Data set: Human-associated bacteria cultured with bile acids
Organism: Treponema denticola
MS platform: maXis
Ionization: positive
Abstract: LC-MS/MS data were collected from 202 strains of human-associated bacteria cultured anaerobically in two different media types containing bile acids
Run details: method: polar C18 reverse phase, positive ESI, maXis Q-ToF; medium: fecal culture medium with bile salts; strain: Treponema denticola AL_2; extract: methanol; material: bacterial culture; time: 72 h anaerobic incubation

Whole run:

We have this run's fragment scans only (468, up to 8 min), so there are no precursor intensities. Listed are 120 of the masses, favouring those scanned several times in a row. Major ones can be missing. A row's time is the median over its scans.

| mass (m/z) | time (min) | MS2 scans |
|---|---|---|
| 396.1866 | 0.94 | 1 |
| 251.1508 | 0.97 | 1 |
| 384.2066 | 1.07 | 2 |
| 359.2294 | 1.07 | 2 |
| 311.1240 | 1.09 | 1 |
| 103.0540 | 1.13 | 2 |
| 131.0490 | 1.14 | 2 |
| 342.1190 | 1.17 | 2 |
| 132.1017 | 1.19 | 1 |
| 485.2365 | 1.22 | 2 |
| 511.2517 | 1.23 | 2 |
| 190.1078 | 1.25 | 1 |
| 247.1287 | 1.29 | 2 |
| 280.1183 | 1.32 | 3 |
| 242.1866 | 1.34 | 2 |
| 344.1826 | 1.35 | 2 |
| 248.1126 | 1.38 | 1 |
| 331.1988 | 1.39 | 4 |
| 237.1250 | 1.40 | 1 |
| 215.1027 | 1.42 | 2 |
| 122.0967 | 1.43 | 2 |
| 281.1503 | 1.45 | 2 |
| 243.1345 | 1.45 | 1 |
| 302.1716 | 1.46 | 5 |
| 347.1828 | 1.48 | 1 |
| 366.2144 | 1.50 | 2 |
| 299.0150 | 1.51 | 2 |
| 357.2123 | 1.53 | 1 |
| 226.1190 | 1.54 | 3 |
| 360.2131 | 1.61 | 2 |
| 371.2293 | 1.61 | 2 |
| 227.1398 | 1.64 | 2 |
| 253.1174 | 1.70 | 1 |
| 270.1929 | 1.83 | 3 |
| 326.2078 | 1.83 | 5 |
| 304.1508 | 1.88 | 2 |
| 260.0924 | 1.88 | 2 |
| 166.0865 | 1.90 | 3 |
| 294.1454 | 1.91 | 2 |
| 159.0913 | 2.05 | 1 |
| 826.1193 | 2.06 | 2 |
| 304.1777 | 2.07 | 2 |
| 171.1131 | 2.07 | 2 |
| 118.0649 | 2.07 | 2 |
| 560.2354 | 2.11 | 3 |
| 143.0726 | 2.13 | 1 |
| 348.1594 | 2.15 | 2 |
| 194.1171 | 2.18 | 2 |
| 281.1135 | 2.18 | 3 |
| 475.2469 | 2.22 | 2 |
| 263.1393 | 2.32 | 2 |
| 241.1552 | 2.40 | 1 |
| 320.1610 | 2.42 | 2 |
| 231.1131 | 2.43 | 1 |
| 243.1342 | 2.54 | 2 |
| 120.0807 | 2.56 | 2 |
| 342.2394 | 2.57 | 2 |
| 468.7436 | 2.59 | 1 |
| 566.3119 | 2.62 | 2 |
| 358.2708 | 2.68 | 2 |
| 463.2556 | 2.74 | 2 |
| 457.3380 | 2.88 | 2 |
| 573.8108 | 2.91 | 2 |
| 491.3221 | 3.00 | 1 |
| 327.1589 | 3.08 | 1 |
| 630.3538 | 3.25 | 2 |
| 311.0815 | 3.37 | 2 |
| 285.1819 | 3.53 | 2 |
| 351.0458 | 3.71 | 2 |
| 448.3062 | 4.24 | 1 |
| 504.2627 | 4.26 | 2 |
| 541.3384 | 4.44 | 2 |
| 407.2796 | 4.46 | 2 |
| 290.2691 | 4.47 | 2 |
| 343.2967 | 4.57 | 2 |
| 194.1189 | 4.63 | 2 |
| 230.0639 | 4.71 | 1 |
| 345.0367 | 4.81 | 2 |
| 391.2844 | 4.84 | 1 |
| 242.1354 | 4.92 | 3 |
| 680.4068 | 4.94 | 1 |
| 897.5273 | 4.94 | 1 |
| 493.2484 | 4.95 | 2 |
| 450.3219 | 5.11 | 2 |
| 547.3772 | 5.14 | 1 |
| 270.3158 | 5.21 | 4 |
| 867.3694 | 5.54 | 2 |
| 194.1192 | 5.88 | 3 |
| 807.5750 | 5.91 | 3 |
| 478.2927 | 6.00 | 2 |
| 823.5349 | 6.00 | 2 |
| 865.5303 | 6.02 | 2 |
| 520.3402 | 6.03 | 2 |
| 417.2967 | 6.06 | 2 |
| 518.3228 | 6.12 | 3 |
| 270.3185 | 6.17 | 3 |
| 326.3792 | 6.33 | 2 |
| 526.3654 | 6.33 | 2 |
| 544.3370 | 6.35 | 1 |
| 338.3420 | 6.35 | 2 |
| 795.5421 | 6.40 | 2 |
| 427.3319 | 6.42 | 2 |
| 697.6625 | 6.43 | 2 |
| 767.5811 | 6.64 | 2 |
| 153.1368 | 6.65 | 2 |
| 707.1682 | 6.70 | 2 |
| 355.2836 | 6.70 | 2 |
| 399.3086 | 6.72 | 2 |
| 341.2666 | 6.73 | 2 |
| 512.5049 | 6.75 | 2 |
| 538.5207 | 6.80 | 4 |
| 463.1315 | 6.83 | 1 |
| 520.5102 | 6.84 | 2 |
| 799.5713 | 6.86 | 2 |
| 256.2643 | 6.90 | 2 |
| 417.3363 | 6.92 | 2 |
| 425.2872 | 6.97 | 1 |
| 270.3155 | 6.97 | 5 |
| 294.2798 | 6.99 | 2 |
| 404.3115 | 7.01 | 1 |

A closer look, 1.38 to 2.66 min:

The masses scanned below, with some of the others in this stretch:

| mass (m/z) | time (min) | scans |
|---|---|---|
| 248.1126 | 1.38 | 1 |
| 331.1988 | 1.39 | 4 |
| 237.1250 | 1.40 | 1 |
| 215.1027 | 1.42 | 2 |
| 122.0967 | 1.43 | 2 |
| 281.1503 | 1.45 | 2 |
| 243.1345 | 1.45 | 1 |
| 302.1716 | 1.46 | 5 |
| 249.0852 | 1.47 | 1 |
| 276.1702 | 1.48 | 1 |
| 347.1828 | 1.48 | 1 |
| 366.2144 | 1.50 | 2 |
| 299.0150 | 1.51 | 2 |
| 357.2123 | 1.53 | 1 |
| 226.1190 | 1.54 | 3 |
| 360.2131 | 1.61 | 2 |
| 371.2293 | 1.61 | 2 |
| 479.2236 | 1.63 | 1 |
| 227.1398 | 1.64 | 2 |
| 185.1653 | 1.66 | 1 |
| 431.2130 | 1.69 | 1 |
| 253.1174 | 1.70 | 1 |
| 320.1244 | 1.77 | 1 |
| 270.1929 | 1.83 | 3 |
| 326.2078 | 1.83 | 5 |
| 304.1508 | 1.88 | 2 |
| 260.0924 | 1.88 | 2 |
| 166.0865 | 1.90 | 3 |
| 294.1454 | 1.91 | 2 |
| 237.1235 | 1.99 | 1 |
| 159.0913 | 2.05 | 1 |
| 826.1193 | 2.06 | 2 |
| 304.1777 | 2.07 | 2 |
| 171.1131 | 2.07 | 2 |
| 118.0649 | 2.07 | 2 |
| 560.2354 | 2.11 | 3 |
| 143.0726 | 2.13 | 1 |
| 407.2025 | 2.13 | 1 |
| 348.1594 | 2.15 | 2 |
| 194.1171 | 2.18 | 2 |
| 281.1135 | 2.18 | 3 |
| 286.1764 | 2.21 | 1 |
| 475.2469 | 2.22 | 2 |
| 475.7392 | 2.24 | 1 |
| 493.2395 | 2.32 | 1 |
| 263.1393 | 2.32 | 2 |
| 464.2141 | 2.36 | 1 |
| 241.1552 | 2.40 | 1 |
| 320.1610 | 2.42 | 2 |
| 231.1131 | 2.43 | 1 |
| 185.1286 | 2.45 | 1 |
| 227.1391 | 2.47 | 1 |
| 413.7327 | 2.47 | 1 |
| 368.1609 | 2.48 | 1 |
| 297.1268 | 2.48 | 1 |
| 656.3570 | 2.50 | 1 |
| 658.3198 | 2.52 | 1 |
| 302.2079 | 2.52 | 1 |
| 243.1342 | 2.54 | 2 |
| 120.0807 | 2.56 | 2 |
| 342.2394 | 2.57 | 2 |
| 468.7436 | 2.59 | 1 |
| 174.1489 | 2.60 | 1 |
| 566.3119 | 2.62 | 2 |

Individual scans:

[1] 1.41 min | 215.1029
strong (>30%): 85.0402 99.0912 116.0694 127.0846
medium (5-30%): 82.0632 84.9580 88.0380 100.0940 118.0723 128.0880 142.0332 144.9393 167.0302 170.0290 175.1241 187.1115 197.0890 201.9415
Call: Ion C9H15N2O4+, likely [M+H]+ of C9H14N2O4; structure open. A better scan would help confirm this.
Assigned peaks:
- 116.0694 = C5H10NO2+ loss of C4H5NO2
- 99.0912 = C5H11N2+
- 85.0402 = C3H5N2O+

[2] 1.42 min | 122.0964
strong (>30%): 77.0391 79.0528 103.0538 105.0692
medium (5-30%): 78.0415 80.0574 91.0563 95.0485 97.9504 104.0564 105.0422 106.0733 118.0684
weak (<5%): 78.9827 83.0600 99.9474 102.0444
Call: Ion formula probably C8H12N+. A better scan would help confirm this. Some main peaks are unassigned, so the spectrum may be mixed.

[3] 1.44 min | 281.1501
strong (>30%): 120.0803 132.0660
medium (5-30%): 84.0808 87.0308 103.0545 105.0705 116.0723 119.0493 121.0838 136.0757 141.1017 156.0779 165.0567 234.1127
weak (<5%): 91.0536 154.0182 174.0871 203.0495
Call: Ion C14H21N2O4+, likely [M+H]+ of C14H20N2O4; structure open.
Assigned peaks:
- 234.1127 = C13H16NO3+ loss of CH5NO
- 165.0567 = C12H7N+•
- 141.1017 = C7H13N2O+
- 136.0757 = C8H10NO+
- 132.0660 = C5H10NO3+
- 120.0803 = C8H10N+
- 119.0493 = C8H7O+
- 105.0705 = C8H9+
- 103.0545 = C8H7+
- 91.0536 = C7H7+
- 84.0808 = C5H10N+

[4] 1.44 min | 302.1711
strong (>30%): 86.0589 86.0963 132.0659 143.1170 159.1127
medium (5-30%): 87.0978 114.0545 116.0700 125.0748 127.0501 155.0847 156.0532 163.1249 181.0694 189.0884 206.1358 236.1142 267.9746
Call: Ion formula probably C13H24N3O5+.
Candidates for C13H23N3O5 [M+H]+, with the chance of each:
- CC(C)CC(NC(=O)CN)C(=O)N1CC(O)CC1C(=O)O: 13%
- CC(C)CC(N)C(=O)NCC(=O)N1CC(O)CC1C(=O)O (in silico): 4%
- something else: 83%
Assigned peaks:
- 189.0884 = C10H11N3O+•
- 159.1127 = C7H15N2O2+
- 155.0847 = C12H11+
- 143.1170 = C7H15N2O+
- 132.0659 = C5H10NO3+
- 127.0501 = C5H7N2O2+
- 116.0700 = C5H10NO2+
- 114.0545 = C5H8NO2+
- 86.0963 = C5H12N+
- 86.0589 = C4H8NO+

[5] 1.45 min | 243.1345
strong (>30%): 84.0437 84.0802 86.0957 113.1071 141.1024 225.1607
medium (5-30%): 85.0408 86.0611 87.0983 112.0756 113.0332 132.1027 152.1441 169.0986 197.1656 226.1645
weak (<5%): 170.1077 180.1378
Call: Ion C11H19N2O4+, likely [M+H]+ of C11H18N2O4; structure open.
Assigned peaks:
- 141.1024 = C7H13N2O+
- 113.1071 = C6H13N2+
- 112.0756 = C6H10NO+
- 86.0957 = C5H12N+
- 84.0802 = C5H10N+
- 84.0437 = C4H6NO+

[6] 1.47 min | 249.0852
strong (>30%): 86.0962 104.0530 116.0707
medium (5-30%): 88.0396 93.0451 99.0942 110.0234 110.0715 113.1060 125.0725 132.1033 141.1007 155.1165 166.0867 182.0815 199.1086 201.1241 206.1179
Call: Ion C10H14N2NaO4+, likely [M+Na]+ of C10H14N2O4; structure open. A better scan would help confirm this.
Candidates for C10H14N2O4 [M+Na]+, with the chance of each:
- Carbidopa, CC(Cc1ccc(O)c(O)c1)(NN)C(=O)O: 28%
- Porphobilinogen, NCc1[nH]cc(CCC(=O)O)c1CC(=O)O: 8%
- something else: 64%
Assigned peaks:
- 182.0815 = C9H12NO3+ loss of CH2NNaO
- 166.0867 = C9H12NO2+ loss of CH2NNaO2
- 116.0707 = C5H10NO2+
- 110.0234 = C5H4NO2+
- 93.0451 = C5H5N2+
- 88.0396 = C3H6NO2+
- 86.0962 = C5H12N+

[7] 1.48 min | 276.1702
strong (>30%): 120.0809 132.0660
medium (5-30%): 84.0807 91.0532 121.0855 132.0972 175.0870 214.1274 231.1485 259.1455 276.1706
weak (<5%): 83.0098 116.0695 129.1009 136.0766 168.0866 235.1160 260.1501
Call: Ion formula probably C15H22N3O2+.
Candidates for C15H21N3O2 [M+H]+, with the chance of each:
- 3-(4-aminobutyl)-6-benzylpiperazine-2,5-dione, NCCCCC1NC(=O)C(Cc2ccccc2)NC1=O: 39%
- 1-(2-amino-2-phenylpropanoyl)piperidine-2-carboxamide, CC(N)(C(=O)N1CCCCC1C(N)=O)c1ccccc1: 4%
- something else: 57%
Assigned peaks:
- 276.1706 = precursor
- 231.1485 = C14H19N2O+ loss of CH3NO
- 175.0870 = C10H11N2O+
- 120.0809 = C8H10N+
- 116.0695 = C5H10NO2+
- 91.0532 = C7H7+
- 84.0807 = C5H10N+

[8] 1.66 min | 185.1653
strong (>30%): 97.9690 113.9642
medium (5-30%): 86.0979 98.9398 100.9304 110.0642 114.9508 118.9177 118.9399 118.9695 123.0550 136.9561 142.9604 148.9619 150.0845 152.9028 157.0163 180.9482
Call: Ion formula probably C10H21N2O+. Possibly formed in the source. Some main peaks are unassigned, so the spectrum may be mixed.

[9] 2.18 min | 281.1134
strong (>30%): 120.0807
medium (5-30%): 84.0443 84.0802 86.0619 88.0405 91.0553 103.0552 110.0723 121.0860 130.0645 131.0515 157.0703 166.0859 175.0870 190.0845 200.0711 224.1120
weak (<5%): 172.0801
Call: Level 3: C13H16N2O5 | [M+H]+ | Asp-Phe or isomer | NC(CC(=O)O)C(O)=NC(Cc1ccccc1)C(=O)O.
Assigned peaks:
- 200.0711 = C12H10NO2+
- 175.0870 = C10H11N2O+
- 166.0859 = C9H12NO2+
- 130.0645 = C9H8N+
- 120.0807 = C8H10N+

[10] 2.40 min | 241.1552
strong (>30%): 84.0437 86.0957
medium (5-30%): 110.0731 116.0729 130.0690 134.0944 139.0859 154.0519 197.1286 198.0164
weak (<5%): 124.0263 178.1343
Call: Ion formula probably C12H21N2O3+.
Assigned peaks:
- 197.1286 = C10H17N2O2+ loss of C2H4O
- 139.0859 = C7H11N2O+
- 86.0957 = C5H12N+
- 84.0437 = C4H6NO+

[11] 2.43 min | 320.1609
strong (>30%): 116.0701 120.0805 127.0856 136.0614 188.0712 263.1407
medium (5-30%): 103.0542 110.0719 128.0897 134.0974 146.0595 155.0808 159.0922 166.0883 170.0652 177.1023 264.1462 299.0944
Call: Ion C16H22N3O4+, likely [M+H]+ of C16H21N3O4; structure open.
Candidates for C16H21N3O4 [M+H]+, with the chance of each:
- Gly-Phe-Pro, NCC(=O)NC(Cc1ccccc1)C(=O)N1CCCC1C(=O)O: 11%
- Gly-Pro-Phe, NCC(=O)N1CCCC1C(=O)NC(Cc1ccccc1)C(=O)O: 5%
- something else: 84%
Assigned peaks:
- 188.0712 = C11H10NO2+
- 177.1023 = C10H13N2O+
- 159.0922 = C10H11N2+
- 155.0808 = C7H11N2O2+
- 146.0595 = C9H8NO+
- 127.0856 = C6H11N2O+
- 120.0805 = C8H10N+
- 116.0701 = C5H10NO2+
- 110.0719 = C5H8N3+
- 103.0542 = C8H7+

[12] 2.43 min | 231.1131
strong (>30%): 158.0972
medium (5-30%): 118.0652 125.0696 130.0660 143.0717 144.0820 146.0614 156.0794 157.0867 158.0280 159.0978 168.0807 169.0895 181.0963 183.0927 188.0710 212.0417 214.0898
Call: Ion formula C13H15N2O2+; adduct and structure open. A better scan would help confirm this.

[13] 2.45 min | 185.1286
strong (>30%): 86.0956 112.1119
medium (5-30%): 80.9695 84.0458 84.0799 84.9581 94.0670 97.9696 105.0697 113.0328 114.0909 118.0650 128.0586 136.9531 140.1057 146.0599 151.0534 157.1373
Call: Ion formula C9H17N2O2+; adduct and structure open.
Candidates for C9H16N2O2 [M+H]+, with the chance of each:
- 3-methyl-6-(2-methylpropyl)piperazine-2,5-dione, CC(C)CC1NC(=O)C(C)NC1=O: 7%
- 3-[(2S)-Butan-2-yl]-6-methylpiperazine-2,5-dione, CCC(C)C1NC(=O)C(C)NC1=O: 3%
- something else: 90%
Assigned peaks:
- 118.0650 = C8H8N+
- 114.0909 = C6H12NO+ loss of C3H5NO
- 112.1119 = C7H14N+ loss of C2H3NO2
- 105.0697 = C8H9+
- 86.0956 = C5H12N+ loss of C4H5NO2
- 84.0799 = C5H10N+

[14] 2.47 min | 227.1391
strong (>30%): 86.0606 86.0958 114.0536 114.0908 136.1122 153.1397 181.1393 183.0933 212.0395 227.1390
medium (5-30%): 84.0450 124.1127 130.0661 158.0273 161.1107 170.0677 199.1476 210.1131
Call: Ion formula C11H19N2O3+; adduct and structure open.

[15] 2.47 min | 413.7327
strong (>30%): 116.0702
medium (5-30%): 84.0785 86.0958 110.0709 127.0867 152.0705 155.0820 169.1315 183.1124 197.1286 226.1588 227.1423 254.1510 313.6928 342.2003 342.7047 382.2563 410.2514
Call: Low-mass fragments fit 152.0705 C8H10NO2+, 127.0867 C6H11N2O+, 116.0702 C5H10NO2+, 110.0709 C5H8N3+, 86.0958 C5H12N+. Commonly read as 110.0709 (histidine immonium), 86.0958 (leucine or isoleucine immonium), though other structures fit. Formula: undetermined. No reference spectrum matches.

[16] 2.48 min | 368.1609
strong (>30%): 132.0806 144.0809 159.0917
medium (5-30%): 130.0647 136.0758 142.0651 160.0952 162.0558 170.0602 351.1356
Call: Tentatively Tryptophyltyrosine, NC(Cc1c[nH]c2ccccc12)C(=O)NC(Cc1ccc(O)cc1)C(=O)O or a related isomer (C20H21N3O4, [M+H]+).
Assigned peaks:
- 170.0602 = C11H8NO+
- 159.0917 = C10H11N2+
- 144.0809 = C10H10N+
- 142.0651 = C10H8N+
- 136.0758 = C8H10NO+
- 132.0806 = C9H10N+
- 130.0647 = C9H8N+

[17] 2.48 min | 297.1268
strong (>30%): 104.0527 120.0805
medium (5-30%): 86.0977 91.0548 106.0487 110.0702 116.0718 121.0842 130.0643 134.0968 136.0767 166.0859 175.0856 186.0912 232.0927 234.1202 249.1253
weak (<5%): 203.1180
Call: Likely H-Met-Phe-OH, CSCCC(N)C(=O)NC(Cc1ccccc1)C(=O)O or a close isomer (C14H20N2O3S, [M+H]+). Class: Carboxylic acids and derivatives.
Candidates for C14H20N2O3S [M+H]+, with the chance of each:
- H-Met-Phe-OH, CSCCC(N)C(=O)NC(Cc1ccccc1)C(=O)O: 47%
- something else: 53%
Assigned peaks:
- 203.1180 = C12H15N2O+ loss of C2H6O2S
- 186.0912 = C12H12NO+
- 175.0856 = C10H11N2O+
- 166.0859 = C9H12NO2+
- 134.0968 = C9H12N+
- 130.0643 = C9H8N+
- 120.0805 = C8H10N+
- 106.0487 = C3H8NO3+
- 104.0527 = C4H10NS+
- 91.0548 = C7H7+

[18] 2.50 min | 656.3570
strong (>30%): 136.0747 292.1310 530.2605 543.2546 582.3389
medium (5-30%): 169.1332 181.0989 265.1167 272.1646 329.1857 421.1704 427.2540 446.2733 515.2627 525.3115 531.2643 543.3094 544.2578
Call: Formula: undetermined. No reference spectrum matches.

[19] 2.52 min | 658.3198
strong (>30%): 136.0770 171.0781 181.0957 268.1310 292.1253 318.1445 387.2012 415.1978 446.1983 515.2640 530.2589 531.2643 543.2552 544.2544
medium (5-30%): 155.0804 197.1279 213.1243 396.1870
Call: Ion C31H44N7O9+, likely [M+H]+ of C31H43N7O9; structure open. A better scan would help confirm this.
Assigned peaks:
- 446.1983 = C16H28N7O8+
- 396.1870 = C17H26N5O6+
- 292.1253 = C9H18N5O6+
- 268.1310 = C13H14N7+
- 197.1279 = C10H17N2O2+
- 171.0781 = C10H9N3+•
- 155.0804 = C7H11N2O2+

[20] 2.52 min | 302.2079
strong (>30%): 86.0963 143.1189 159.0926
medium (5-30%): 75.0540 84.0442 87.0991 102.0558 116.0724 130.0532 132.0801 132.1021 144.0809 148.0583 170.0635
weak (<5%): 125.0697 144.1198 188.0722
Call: Ion C14H28N3O4+, likely [M+H]+ of C14H27N3O4; structure open. A better scan would help confirm this.
Candidates for C14H27N3O4 [M+H]+, with the chance of each:
- Gly-Ile-Ile, CCC(C)C(NC(=O)C(NC(=O)CN)C(C)CC)C(=O)O: 25%
- Gly-Leu-Ile, CCC(C)C(NC(=O)C(CC(C)C)NC(=O)CN)C(=O)O: 9%
- Gly-Ile-Leu, CCC(C)C(NC(=O)CN)C(=O)NC(CC(C)C)C(=O)O: 6%
- Ile-Gly-Ile, CCC(C)C(N)C(=O)NCC(=O)NC(C(=O)O)C(C)CC: 5%
- Ala-Val-Ile, CCC(C)C(NC(=O)C(NC(=O)C(C)N)C(C)C)C(=O)O: 4%
- something else: 51%
Assigned peaks:
- 144.0809 = C10H10N+
- 132.1021 = C6H14NO2+
- 132.0801 = C9H10N+
- 130.0532 = C8H6N2+•
- 86.0963 = C5H12N+
- 84.0442 = C4H6NO+

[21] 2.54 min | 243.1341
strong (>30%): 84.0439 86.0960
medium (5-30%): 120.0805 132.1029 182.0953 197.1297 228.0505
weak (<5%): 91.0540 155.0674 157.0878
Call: Ion C11H19N2O4+, likely [M+H]+ of C11H18N2O4; structure open. A better scan would help confirm this.
Candidates, with the chance of each:
- Pyroglutamylleucine, CC(C)CC(NC(=O)C1CCC(=O)N1)C(=O)O as [M+H]+: 12%
- PyroglutamylIsoleucine, CCC(C)C(NC(=O)C1CCC(=O)N1)C(=O)O as [M+H]+: 6%
- gamma-Glu-Ile, CCC(C)C(NC(=O)CCC(N)C(=O)O)C(=O)O as [M+H-H2O]+: 4%
- something else: 78%
Assigned peaks:
- 120.0805 = C8H10N+
- 91.0540 = C7H7+
- 86.0960 = C5H12N+
- 84.0439 = C4H6NO+

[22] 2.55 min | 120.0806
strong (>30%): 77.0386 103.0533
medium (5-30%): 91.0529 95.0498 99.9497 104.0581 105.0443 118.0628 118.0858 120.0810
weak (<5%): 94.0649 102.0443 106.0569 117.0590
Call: Ion formula C8H10N+; adduct and structure open. A better scan would help confirm this.
Assigned peaks:
- 120.0810 = precursor
- 103.0533 = C8H7+ loss of NH3
- 94.0649 = C6H8N+ loss of C2H2
- 77.0386 = C6H5+ loss of C2H5N

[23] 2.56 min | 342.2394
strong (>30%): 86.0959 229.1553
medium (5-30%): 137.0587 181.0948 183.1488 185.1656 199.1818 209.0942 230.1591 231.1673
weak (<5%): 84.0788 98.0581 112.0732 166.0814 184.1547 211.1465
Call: Ion C17H32N3O4+, likely [M+H]+ of C17H31N3O4; structure open.
Candidates for C17H31N3O4 [M+H]+, with the chance of each:
- diprotin A, CCC(C)C(N)C(=O)N1CCCC1C(=O)NC(C(=O)O)C(C)CC: 21%
- Ile-Pro-Leu, CCC(C)C(N)C(=O)N1CCCC1C(=O)NC(CC(C)C)C(=O)O: 5%
- Leu-Pro-Ile, CCC(C)C(NC(=O)C1CCCN1C(=O)C(N)CC(C)C)C(=O)O: 5%
- something else: 69%
Assigned peaks:
- 229.1553 = C11H21N2O3+
- 211.1465 = C16H19+
- 183.1488 = C10H19N2O+
- 166.0814 = C4H12N3O4+
- 137.0587 = C8H9O2+
- 86.0959 = C5H12N+

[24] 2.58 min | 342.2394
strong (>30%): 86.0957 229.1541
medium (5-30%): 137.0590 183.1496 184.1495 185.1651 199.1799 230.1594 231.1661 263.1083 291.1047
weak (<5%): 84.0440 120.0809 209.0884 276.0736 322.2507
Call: Ion C17H32N3O4+, likely [M+H]+ of C17H31N3O4; structure open.
Candidates for C17H31N3O4 [M+H]+, with the chance of each:
- diprotin A, CCC(C)C(N)C(=O)N1CCCC1C(=O)NC(C(=O)O)C(C)CC: 9%
- Leu-Pro-Ile, CCC(C)C(NC(=O)C1CCCN1C(=O)C(N)CC(C)C)C(=O)O: 5%
- CCC(C)C(N)C(=O)NCC1CCC(C(=O)NC(C)C(=O)O)CC1: 3%
- Ile-Pro-Leu, CCC(C)C(N)C(=O)N1CCCC1C(=O)NC(CC(C)C)C(=O)O: 3%
- something else: 80%
Assigned peaks:
- 229.1541 = C11H21N2O3+
- 199.1799 = C11H23N2O+
- 185.1651 = C10H21N2O+
- 183.1496 = C10H19N2O+
- 137.0590 = C8H9O2+
- 120.0809 = C8H10N+
- 86.0957 = C5H12N+
- 84.0440 = C4H6NO+

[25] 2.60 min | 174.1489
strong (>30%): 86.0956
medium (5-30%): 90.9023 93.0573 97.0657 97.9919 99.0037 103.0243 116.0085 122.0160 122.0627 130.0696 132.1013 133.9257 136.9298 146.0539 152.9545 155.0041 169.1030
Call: Ion C9H20NO2+, likely [M+H]+ of C9H19NO2; structure open.
Assigned peaks:
- 132.1013 = C6H14NO2+ loss of C3H6
- 86.0956 = C5H12N+ loss of C4H8O2

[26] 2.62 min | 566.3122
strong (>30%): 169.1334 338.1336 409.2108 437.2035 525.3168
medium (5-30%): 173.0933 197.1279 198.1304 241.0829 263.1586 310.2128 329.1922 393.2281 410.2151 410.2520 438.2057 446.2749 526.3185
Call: Low-mass fragments fit 169.1334 C9H17N2O+. Formula: undetermined. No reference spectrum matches.

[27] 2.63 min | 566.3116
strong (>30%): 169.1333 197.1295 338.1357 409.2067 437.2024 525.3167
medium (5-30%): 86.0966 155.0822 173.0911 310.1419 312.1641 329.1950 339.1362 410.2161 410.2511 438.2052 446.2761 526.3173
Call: Low-mass fragments fit 173.0911 C7H13N2O3+, 86.0966 C5H12N+. Formula: undetermined. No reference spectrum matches.

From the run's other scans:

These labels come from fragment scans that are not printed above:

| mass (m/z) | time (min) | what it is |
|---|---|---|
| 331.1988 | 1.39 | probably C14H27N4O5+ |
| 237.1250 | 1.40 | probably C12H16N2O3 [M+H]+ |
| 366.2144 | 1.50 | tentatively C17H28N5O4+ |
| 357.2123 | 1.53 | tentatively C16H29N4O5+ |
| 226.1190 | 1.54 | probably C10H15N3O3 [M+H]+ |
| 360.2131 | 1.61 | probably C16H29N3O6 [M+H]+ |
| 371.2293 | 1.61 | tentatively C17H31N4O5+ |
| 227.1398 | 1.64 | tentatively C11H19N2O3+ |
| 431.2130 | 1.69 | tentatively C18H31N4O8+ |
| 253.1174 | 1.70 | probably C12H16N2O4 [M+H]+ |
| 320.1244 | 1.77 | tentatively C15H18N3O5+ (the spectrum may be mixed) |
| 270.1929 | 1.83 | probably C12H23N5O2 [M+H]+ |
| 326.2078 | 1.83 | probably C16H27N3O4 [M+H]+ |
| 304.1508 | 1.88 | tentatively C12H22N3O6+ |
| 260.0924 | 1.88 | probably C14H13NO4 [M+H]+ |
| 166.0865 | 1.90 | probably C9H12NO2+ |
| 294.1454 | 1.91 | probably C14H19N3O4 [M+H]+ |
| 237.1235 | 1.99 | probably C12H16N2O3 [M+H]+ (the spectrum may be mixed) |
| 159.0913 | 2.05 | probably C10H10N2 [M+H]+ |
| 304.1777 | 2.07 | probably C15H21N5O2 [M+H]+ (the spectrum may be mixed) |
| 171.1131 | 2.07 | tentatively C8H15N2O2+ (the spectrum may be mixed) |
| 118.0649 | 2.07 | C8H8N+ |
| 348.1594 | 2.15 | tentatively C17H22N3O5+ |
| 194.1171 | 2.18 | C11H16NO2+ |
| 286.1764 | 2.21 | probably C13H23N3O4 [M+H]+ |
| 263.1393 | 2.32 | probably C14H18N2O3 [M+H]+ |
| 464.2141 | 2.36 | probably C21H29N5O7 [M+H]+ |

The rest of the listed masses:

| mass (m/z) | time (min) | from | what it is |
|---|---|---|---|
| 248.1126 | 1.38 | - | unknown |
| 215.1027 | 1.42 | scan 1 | probably C9H14N2O4 [M+H]+ |
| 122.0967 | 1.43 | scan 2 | tentatively C8H12N+ (the spectrum may be mixed) |
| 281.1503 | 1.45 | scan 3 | probably C14H20N2O4 [M+H]+ |
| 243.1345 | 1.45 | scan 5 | probably C11H18N2O4 [M+H]+ |
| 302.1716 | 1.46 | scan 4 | tentatively C13H24N3O5+ |
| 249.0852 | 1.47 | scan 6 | probably C10H14N2O4 [M+Na]+ |
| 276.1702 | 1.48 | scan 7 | tentatively C15H22N3O2+ |
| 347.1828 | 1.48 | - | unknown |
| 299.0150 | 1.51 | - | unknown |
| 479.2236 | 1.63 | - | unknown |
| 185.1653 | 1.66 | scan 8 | tentatively C10H21N2O+ (the spectrum may be mixed) |
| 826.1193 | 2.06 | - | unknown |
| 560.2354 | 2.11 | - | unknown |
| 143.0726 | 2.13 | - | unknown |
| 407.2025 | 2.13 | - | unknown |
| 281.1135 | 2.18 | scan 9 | tentatively Asp-Phe or an isomer, C13H16N2O5 [M+H]+ |
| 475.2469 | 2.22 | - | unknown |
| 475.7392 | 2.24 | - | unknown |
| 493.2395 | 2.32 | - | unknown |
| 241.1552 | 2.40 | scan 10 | tentatively C12H21N2O3+ |
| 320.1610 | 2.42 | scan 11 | probably C16H21N3O4 [M+H]+ |
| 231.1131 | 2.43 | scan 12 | probably C13H15N2O2+ |
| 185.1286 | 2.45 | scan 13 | C9H17N2O2+ |
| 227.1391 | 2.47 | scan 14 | probably C11H19N2O3+ |
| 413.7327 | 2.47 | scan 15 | unknown |
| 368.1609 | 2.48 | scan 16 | tentatively Tryptophyltyrosine or an isomer, C20H21N3O4 [M+H]+ |
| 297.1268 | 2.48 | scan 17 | likely H-Met-Phe-OH or an isomer, C14H20N2O3S [M+H]+ |
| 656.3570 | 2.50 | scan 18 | unknown |
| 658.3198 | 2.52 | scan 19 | probably C31H43N7O9 [M+H]+ |
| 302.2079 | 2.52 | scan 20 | probably C14H27N3O4 [M+H]+ |
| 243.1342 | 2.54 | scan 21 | probably C11H18N2O4 [M+H]+ |
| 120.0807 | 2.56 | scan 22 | probably C8H10N+ |
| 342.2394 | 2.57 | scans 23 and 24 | probably C17H31N3O4 [M+H]+ |
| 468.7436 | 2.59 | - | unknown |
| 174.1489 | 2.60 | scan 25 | probably C9H19NO2 [M+H]+ |
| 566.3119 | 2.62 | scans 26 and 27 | unknown |